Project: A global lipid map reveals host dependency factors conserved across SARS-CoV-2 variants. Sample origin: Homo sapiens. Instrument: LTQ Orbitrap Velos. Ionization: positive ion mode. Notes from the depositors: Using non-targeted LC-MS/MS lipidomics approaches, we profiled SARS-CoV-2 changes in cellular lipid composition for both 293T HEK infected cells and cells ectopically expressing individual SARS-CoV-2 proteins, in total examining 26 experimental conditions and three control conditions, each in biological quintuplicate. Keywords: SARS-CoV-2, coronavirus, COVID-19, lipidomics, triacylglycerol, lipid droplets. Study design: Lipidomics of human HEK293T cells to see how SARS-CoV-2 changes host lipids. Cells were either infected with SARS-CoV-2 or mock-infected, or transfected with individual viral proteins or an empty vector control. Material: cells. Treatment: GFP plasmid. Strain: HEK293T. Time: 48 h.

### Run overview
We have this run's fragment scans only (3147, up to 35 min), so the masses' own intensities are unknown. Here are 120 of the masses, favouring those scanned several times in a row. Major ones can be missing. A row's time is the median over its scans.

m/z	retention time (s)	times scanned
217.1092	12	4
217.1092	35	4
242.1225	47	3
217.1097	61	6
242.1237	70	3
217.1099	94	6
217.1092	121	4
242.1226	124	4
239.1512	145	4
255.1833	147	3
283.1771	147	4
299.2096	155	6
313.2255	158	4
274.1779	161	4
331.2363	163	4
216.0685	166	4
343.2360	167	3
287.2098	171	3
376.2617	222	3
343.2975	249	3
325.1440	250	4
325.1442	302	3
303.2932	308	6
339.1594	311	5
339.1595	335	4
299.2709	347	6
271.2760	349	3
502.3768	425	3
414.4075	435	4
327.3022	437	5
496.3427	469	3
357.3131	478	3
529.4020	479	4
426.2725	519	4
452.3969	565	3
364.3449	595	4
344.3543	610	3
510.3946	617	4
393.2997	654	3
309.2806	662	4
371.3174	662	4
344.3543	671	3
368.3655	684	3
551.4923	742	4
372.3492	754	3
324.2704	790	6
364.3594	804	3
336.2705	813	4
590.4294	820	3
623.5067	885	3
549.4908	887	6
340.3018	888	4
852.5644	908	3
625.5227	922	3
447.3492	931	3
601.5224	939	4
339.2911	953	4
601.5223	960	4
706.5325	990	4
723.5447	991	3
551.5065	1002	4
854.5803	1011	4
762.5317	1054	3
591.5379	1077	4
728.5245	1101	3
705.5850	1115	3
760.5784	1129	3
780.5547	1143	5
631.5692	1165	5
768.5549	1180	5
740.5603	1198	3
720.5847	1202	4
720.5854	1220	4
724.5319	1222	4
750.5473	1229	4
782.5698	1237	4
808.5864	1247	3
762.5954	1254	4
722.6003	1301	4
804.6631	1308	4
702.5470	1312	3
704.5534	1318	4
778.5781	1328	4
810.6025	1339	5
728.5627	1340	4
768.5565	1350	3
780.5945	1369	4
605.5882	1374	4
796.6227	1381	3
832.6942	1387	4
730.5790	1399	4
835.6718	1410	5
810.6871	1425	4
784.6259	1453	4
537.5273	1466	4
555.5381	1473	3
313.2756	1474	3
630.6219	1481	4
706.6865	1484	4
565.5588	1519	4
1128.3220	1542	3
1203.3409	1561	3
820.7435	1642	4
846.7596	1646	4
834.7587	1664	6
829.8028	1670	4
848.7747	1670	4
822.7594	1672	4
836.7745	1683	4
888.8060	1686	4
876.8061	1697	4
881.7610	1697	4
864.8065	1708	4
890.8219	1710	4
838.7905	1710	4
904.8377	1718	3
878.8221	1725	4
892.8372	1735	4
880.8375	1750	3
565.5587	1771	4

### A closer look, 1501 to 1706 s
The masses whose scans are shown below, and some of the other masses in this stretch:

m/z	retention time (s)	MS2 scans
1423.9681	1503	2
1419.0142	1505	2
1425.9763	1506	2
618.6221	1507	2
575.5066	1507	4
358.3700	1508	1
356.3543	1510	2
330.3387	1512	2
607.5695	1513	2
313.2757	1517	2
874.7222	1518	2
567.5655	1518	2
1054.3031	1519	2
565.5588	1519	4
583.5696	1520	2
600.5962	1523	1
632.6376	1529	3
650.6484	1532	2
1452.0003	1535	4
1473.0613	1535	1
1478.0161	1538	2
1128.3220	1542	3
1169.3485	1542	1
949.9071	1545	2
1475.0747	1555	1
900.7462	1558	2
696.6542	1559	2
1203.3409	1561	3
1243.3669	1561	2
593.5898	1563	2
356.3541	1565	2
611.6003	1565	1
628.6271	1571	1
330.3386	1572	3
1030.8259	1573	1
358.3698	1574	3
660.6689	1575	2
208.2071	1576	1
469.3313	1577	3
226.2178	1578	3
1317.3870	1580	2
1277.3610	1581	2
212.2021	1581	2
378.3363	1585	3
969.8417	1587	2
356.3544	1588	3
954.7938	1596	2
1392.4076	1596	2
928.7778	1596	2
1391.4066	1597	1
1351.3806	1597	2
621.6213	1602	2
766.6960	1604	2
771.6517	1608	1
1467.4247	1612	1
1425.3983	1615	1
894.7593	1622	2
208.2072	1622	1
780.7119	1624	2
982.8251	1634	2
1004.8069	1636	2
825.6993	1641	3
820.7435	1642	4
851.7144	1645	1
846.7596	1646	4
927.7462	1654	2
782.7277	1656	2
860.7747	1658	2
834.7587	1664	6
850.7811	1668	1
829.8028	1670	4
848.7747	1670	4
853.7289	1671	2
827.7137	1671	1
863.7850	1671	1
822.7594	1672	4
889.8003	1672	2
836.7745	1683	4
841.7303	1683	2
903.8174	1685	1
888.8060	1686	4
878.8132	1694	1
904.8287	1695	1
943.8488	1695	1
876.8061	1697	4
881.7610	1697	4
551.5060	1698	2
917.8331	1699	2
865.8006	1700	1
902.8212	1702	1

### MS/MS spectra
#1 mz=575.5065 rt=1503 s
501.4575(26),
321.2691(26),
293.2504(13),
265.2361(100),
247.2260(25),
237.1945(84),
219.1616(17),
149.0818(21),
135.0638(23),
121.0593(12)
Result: Tentative composition C37H67O4+. A better scan would help confirm this. Much of the strong signal is not assigned to this ion.

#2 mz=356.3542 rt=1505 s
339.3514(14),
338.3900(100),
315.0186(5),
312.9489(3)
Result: Likely formula C22H45NO2 ([M+H]+, ion C22H46NO2+). Much of the strong signal is not assigned to this ion.

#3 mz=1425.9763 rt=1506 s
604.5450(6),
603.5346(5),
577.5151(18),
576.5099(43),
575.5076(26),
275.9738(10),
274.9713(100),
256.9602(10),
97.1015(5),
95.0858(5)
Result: Tentative composition C77H142NaO17P2+. What was isolated is the M+2 isotope of that ion.

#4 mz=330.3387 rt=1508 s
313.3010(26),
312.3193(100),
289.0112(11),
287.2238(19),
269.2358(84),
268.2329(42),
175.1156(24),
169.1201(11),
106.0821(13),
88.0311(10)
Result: Tentative composition C20H44NO2+. Much of the strong signal is not assigned to this ion.

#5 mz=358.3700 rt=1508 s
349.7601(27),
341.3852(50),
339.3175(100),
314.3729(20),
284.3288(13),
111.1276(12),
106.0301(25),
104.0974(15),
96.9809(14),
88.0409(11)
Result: Tentative composition C22H48NO2+.

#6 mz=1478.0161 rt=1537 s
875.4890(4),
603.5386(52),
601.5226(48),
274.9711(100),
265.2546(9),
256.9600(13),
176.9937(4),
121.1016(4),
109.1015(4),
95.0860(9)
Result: Tentatively the lipid CL 72:5 (C81H148O17P2, [M+Na]+).
Peak assignments: 274.9711 = C3H10NaO9P2+; 265.2546 = C18H33O+; 256.9600 = C3H8NaO8P2+; 176.9937 = C3H7NaO5P+; 95.0860 = C7H11+

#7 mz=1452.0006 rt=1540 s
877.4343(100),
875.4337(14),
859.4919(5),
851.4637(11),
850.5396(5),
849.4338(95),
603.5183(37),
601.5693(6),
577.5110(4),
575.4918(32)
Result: Tentative composition C79H146NaO17P2+. A better scan would help confirm this. Much of the strong signal is not assigned to this ion.

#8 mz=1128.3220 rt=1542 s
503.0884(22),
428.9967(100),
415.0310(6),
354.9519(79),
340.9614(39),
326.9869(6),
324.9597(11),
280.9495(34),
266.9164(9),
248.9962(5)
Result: Likely siloxane background ion. A better scan would help confirm this.

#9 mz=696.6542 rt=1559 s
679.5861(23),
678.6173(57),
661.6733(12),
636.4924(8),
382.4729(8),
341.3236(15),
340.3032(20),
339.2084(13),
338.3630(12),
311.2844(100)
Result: Tentative composition C43H86NO5+.

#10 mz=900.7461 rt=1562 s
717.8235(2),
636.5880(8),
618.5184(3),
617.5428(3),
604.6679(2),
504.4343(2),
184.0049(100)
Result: The ion is C52H103NO8P+. A better scan would help confirm this. Much of the strong signal is not assigned to this ion.

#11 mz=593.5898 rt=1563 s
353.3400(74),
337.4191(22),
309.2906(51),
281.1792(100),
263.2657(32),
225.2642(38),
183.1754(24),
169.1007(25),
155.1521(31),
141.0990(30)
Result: Tentative composition C39H77O3+. Another ion of the same compound would help confirm this. Much of the strong signal is not assigned to this ion.

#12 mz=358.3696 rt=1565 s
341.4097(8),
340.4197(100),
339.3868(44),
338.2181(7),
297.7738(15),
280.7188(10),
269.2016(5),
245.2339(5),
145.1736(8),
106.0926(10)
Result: Tentative composition C22H48NO2+.

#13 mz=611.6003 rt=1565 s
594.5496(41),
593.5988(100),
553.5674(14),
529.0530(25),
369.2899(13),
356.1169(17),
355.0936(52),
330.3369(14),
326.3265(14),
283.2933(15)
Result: The ion is C39H79O4+. A better scan would help confirm this.

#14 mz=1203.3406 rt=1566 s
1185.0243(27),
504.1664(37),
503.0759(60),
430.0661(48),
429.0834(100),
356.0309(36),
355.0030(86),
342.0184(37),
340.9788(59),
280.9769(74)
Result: Likely siloxane background ion. A better scan would help confirm this.

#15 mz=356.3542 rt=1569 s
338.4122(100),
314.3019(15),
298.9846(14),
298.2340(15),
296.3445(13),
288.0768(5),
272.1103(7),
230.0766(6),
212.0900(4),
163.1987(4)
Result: Tentative composition C22H46NO2+. Much of the strong signal is not assigned to this ion.

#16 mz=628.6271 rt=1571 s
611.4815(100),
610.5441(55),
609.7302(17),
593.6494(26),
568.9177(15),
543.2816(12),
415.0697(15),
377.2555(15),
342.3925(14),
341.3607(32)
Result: Tentative composition C39H82NO4+. Another ion of the same compound would help confirm this.

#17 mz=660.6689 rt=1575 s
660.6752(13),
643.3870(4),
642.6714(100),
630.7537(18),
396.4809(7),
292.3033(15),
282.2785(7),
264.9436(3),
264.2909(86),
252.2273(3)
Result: The ion is C44H86NO2+. A better scan would help confirm this. Much of the strong signal is not assigned to this ion.

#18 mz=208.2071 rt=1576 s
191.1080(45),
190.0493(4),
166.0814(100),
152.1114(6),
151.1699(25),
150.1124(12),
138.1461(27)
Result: Tentative composition C14H26N+. Much of the strong signal is not assigned to this ion.

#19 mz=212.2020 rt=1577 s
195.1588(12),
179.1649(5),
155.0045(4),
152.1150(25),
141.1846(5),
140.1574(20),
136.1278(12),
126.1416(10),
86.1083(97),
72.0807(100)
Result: Tentative composition C13H26NO+.

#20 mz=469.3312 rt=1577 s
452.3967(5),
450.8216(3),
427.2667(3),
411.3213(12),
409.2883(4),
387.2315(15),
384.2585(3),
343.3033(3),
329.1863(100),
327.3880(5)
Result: Tentative composition C28H46NaO4+. A better scan would help confirm this. Much of the strong signal is not assigned to this ion.

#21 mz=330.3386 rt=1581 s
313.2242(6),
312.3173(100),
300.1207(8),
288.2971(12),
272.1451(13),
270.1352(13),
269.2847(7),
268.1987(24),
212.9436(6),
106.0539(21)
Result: Tentative composition C20H44NO2+. Much of the strong signal is not assigned to this ion.

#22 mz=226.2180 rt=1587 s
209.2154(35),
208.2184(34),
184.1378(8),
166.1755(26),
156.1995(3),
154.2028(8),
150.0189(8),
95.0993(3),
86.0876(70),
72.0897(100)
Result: Tentative composition C14H28NO+. A better scan would help confirm this. Much of the strong signal is not assigned to this ion.

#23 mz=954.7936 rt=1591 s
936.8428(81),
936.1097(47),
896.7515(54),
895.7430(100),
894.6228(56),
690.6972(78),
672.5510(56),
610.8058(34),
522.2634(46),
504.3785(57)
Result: Tentative composition C56H109NO8P+. Another ion of the same compound would help confirm this.

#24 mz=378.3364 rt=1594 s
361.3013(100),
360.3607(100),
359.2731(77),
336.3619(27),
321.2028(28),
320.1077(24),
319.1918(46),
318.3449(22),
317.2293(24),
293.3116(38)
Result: The ion is C22H45NNaO2+. Another ion of the same compound would help confirm this. Much of the strong signal is not assigned to this ion.

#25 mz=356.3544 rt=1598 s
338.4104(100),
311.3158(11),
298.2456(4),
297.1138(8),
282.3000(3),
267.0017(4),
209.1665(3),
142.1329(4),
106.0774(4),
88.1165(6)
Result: Tentative composition C22H46NO2+. Much of the strong signal is not assigned to this ion.

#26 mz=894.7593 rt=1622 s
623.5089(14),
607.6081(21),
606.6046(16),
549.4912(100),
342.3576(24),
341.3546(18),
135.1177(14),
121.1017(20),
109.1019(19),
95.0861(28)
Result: The ion is C57H100NO6+. Likely class: Glycerolipids.
Peak assignments: 623.5089 = C41H67O4+; 607.6081 = C43H77N+•; 549.4912 = C35H65O4+; 135.1177 = C10H15+; 121.1017 = C9H13+; 109.1019 = C8H13+; 95.0861 = C7H11+

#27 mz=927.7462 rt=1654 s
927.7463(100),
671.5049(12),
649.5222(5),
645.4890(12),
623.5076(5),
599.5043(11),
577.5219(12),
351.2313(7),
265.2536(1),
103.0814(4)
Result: Tentative composition C59H100NaO6+.
Peak assignments: 927.7463 = C59H100NaO6+ (precursor); 671.5049 = C43H68NaO4+; 645.4890 = C41H66NaO4+; 623.5076 = C41H67O4+; 599.5043 = C37H68NaO4+; 577.5219 = C37H69O4+; 351.2313 = C22H32NaO2+; 265.2536 = C18H33O+

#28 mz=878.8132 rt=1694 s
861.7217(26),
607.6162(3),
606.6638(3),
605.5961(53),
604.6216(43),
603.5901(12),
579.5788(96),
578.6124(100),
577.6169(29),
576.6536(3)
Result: The ion is C55H106NO6+. What was isolated is the M+2 isotope of that ion.

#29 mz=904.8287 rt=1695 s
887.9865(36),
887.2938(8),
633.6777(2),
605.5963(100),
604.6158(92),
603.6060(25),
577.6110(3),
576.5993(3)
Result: Tentative composition C57H108NO6+. What was isolated is the M+2 isotope of that ion.

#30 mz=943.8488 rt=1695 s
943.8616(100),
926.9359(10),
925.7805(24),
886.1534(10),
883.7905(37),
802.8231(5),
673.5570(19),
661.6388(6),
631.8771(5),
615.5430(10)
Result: Tentative composition C59H111N2O6+. Another ion of the same compound would help confirm this.
Peak assignments: 883.7905 = C56H103N2O5+; 802.8231 = C57H104N+; 673.5570 = C41H73N2O5+

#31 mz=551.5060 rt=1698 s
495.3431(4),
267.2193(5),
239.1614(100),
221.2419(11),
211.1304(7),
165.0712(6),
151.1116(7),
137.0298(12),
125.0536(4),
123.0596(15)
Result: The ion is C35H67O4+. A better scan would help confirm this. Much of the strong signal is not assigned to this ion.

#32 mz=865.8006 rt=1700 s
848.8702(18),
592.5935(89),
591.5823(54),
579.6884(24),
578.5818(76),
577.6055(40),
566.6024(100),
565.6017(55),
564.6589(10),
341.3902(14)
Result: Tentative composition C53H105N2O6+. A better scan would help confirm this.
Peak assignments: 577.6055 = C38H77N2O+; 341.3902 = C22H49N2+

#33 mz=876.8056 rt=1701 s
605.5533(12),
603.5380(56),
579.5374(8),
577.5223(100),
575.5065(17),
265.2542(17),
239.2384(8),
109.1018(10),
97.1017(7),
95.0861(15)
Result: [M+NH4]+ of TG 52:2, C55H102O6 (rule-based lipid annotation).
Peak assignments: 605.5533 = C39H73O4+; 603.5380 = C39H71O4+; 579.5374 = C37H71O4+; 577.5223 = C37H69O4+; 575.5065 = C37H67O4+; 265.2542 = C18H33O+; 239.2384 = C16H31O+; 109.1018 = C8H13+; 97.1017 = C7H13+; 95.0861 = C7H11+

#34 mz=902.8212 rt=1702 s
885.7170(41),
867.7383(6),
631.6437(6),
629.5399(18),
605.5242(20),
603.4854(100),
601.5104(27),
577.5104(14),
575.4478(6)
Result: Tentative composition C57H108NO6+.

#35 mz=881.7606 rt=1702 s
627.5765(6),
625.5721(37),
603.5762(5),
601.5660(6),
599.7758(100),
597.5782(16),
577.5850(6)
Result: Elutes with scan 33, and together they fit one molecule, C55H102O6, as [M+NH4]+ there and [M+Na]+ here. That would make the ion C55H102NaO6+.

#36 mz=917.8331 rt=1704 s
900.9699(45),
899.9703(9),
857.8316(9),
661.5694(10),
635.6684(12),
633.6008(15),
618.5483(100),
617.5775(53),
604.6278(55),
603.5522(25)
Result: The ion is C57H109N2O6+. Another ion of the same compound would help confirm this.
Peak assignments: 661.5694 = C41H75NO5+•; 618.5483 = C39H72NO4+; 617.5775 = C40H75NO3+•

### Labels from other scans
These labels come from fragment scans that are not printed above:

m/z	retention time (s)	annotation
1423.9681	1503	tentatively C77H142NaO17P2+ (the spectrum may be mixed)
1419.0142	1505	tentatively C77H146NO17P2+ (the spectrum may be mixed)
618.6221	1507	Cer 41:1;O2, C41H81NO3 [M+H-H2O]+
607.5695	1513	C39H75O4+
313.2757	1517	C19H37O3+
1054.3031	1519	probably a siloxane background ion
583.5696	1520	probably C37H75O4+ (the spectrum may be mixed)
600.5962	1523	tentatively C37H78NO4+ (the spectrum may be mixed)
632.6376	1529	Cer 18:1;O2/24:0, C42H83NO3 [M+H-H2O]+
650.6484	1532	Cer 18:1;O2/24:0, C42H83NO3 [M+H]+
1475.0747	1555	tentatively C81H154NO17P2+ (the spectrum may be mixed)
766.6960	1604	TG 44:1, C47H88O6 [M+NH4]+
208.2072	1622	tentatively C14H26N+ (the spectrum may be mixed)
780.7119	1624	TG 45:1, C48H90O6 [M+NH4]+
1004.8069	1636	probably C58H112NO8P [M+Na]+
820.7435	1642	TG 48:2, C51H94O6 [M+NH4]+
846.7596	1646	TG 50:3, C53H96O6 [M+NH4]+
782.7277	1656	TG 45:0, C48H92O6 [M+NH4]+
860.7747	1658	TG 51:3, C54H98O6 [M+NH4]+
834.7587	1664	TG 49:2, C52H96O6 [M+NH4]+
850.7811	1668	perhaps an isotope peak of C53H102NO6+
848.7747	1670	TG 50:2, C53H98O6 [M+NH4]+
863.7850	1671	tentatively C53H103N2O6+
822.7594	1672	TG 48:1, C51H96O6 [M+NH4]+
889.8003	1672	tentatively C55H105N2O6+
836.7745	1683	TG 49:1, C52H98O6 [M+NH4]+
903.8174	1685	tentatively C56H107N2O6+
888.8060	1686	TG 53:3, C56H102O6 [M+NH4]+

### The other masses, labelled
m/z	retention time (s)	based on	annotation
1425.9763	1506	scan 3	perhaps an isotope peak of C77H142NaO17P2+
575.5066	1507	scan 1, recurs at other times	tentatively C37H67O4+ (the spectrum may be mixed) (perhaps background, or a peak's tail)
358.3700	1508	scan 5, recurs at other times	tentatively C22H48NO2+ (perhaps background, or a peak's tail)
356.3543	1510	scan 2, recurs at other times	probably C22H45NO2 [M+H]+ (the spectrum may be mixed) (perhaps background, or a peak's tail)
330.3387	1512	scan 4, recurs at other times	tentatively C20H44NO2+ (the spectrum may be mixed) (perhaps background, or a peak's tail)
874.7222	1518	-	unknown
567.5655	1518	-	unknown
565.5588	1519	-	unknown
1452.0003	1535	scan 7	tentatively C79H146NaO17P2+ (the spectrum may be mixed)
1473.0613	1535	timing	probably [M+NH4]+ of the molecule that gives 1478.0161 (tentatively CL 72:5)
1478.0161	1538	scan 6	tentatively CL 72:5, C81H148O17P2 [M+Na]+
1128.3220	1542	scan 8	probably a siloxane background ion
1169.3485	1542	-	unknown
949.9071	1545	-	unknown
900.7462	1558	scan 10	probably C52H103NO8P+ (the spectrum may be mixed)
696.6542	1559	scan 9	tentatively C43H86NO5+
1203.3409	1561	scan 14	probably a siloxane background ion
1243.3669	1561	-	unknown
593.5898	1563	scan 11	tentatively C39H77O3+ (the spectrum may be mixed)
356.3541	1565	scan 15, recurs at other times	tentatively C22H46NO2+ (the spectrum may be mixed) (perhaps background, or a peak's tail)
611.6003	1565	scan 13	probably C39H79O4+
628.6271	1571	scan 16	tentatively C39H82NO4+
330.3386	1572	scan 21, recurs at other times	tentatively C20H44NO2+ (the spectrum may be mixed) (perhaps background, or a peak's tail)
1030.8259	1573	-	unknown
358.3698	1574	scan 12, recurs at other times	tentatively C22H48NO2+ (perhaps background, or a peak's tail)
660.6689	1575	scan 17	probably C44H86NO2+ (the spectrum may be mixed)
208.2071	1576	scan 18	tentatively C14H26N+ (the spectrum may be mixed)
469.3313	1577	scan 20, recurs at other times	tentatively C28H46NaO4+ (the spectrum may be mixed) (perhaps background, or a peak's tail)
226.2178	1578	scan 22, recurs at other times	tentatively C14H28NO+ (the spectrum may be mixed) (perhaps background, or a peak's tail)
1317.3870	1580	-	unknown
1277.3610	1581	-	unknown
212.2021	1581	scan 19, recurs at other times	tentatively C13H26NO+ (perhaps background, or a peak's tail)
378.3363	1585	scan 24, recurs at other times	probably C22H45NNaO2+ (the spectrum may be mixed) (perhaps background, or a peak's tail)
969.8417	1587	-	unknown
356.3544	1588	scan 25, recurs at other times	tentatively C22H46NO2+ (the spectrum may be mixed) (perhaps background, or a peak's tail)
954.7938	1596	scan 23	tentatively C56H109NO8P+
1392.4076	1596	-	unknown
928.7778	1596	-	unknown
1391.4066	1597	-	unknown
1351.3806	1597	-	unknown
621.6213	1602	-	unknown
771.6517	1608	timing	probably [M+Na]+ of the molecule that gives 766.6960 (TG 44:1)
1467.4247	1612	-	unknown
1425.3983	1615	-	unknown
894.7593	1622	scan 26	C57H100NO6+
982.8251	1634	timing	probably [M+H]+ of the molecule that gives 1004.8069 (C58H112NO8P)
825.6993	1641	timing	probably [M+Na]+ of the molecule that gives 820.7435 (TG 48:2)
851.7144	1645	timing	probably [M+Na]+ of the molecule that gives 846.7596 (TG 50:3)
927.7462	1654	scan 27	tentatively C59H100NaO6+
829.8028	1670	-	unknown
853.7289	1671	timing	probably [M+Na]+ of the molecule that gives 848.7747 (TG 50:2)
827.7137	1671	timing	probably [M+Na]+ of the molecule that gives 822.7594 (TG 48:1)
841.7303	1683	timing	probably [M+Na]+ of the molecule that gives 836.7745 (TG 49:1)
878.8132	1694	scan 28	perhaps an isotope peak of C55H106NO6+
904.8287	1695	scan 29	perhaps an isotope peak of C57H108NO6+
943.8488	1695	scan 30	tentatively C59H111N2O6+
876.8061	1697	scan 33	TG 52:2, C55H102O6 [M+NH4]+
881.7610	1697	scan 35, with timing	probably [M+Na]+ of the molecule that gives 876.8061 (TG 52:2)
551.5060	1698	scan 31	probably C35H67O4+ (the spectrum may be mixed)
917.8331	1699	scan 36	probably C57H109N2O6+
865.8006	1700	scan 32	tentatively C53H105N2O6+
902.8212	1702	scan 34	tentatively C57H108NO6+

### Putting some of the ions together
- At 1538 s, 2 masses probably come from one molecule, tentatively CL 72:5 (C81H148O17P2): 1478.0161 [M+Na]+ and 1473.0613 [M+NH4]+.
- At 1604 s, 2 masses probably come from one molecule, TG 44:1 (C47H88O6): 766.6960 [M+NH4]+ and 771.6517 [M+Na]+.
- At 1636 s, 2 masses probably come from one molecule, C58H112NO8P: 1004.8069 [M+Na]+ and 982.8251 [M+H]+.
- At 1642 s, 2 masses probably come from one molecule, TG 48:2 (C51H94O6): 820.7435 [M+NH4]+ and 825.6993 [M+Na]+.
- At 1646 s, 2 masses probably come from one molecule, TG 50:3 (C53H96O6): 846.7596 [M+NH4]+ and 851.7144 [M+Na]+.
- At 1670 s, 2 masses probably come from one molecule, TG 50:2 (C53H98O6): 848.7747 [M+NH4]+ and 853.7289 [M+Na]+.
- At 1672 s, 2 masses probably come from one molecule, TG 48:1 (C51H96O6): 822.7594 [M+NH4]+ and 827.7137 [M+Na]+.
- At 1683 s, 2 masses probably come from one molecule, TG 49:1 (C52H98O6): 836.7745 [M+NH4]+ and 841.7303 [M+Na]+.
- At 1697 s, 2 masses probably come from one molecule, TG 52:2 (C55H102O6): 876.8061 [M+NH4]+ and 881.7610 [M+Na]+.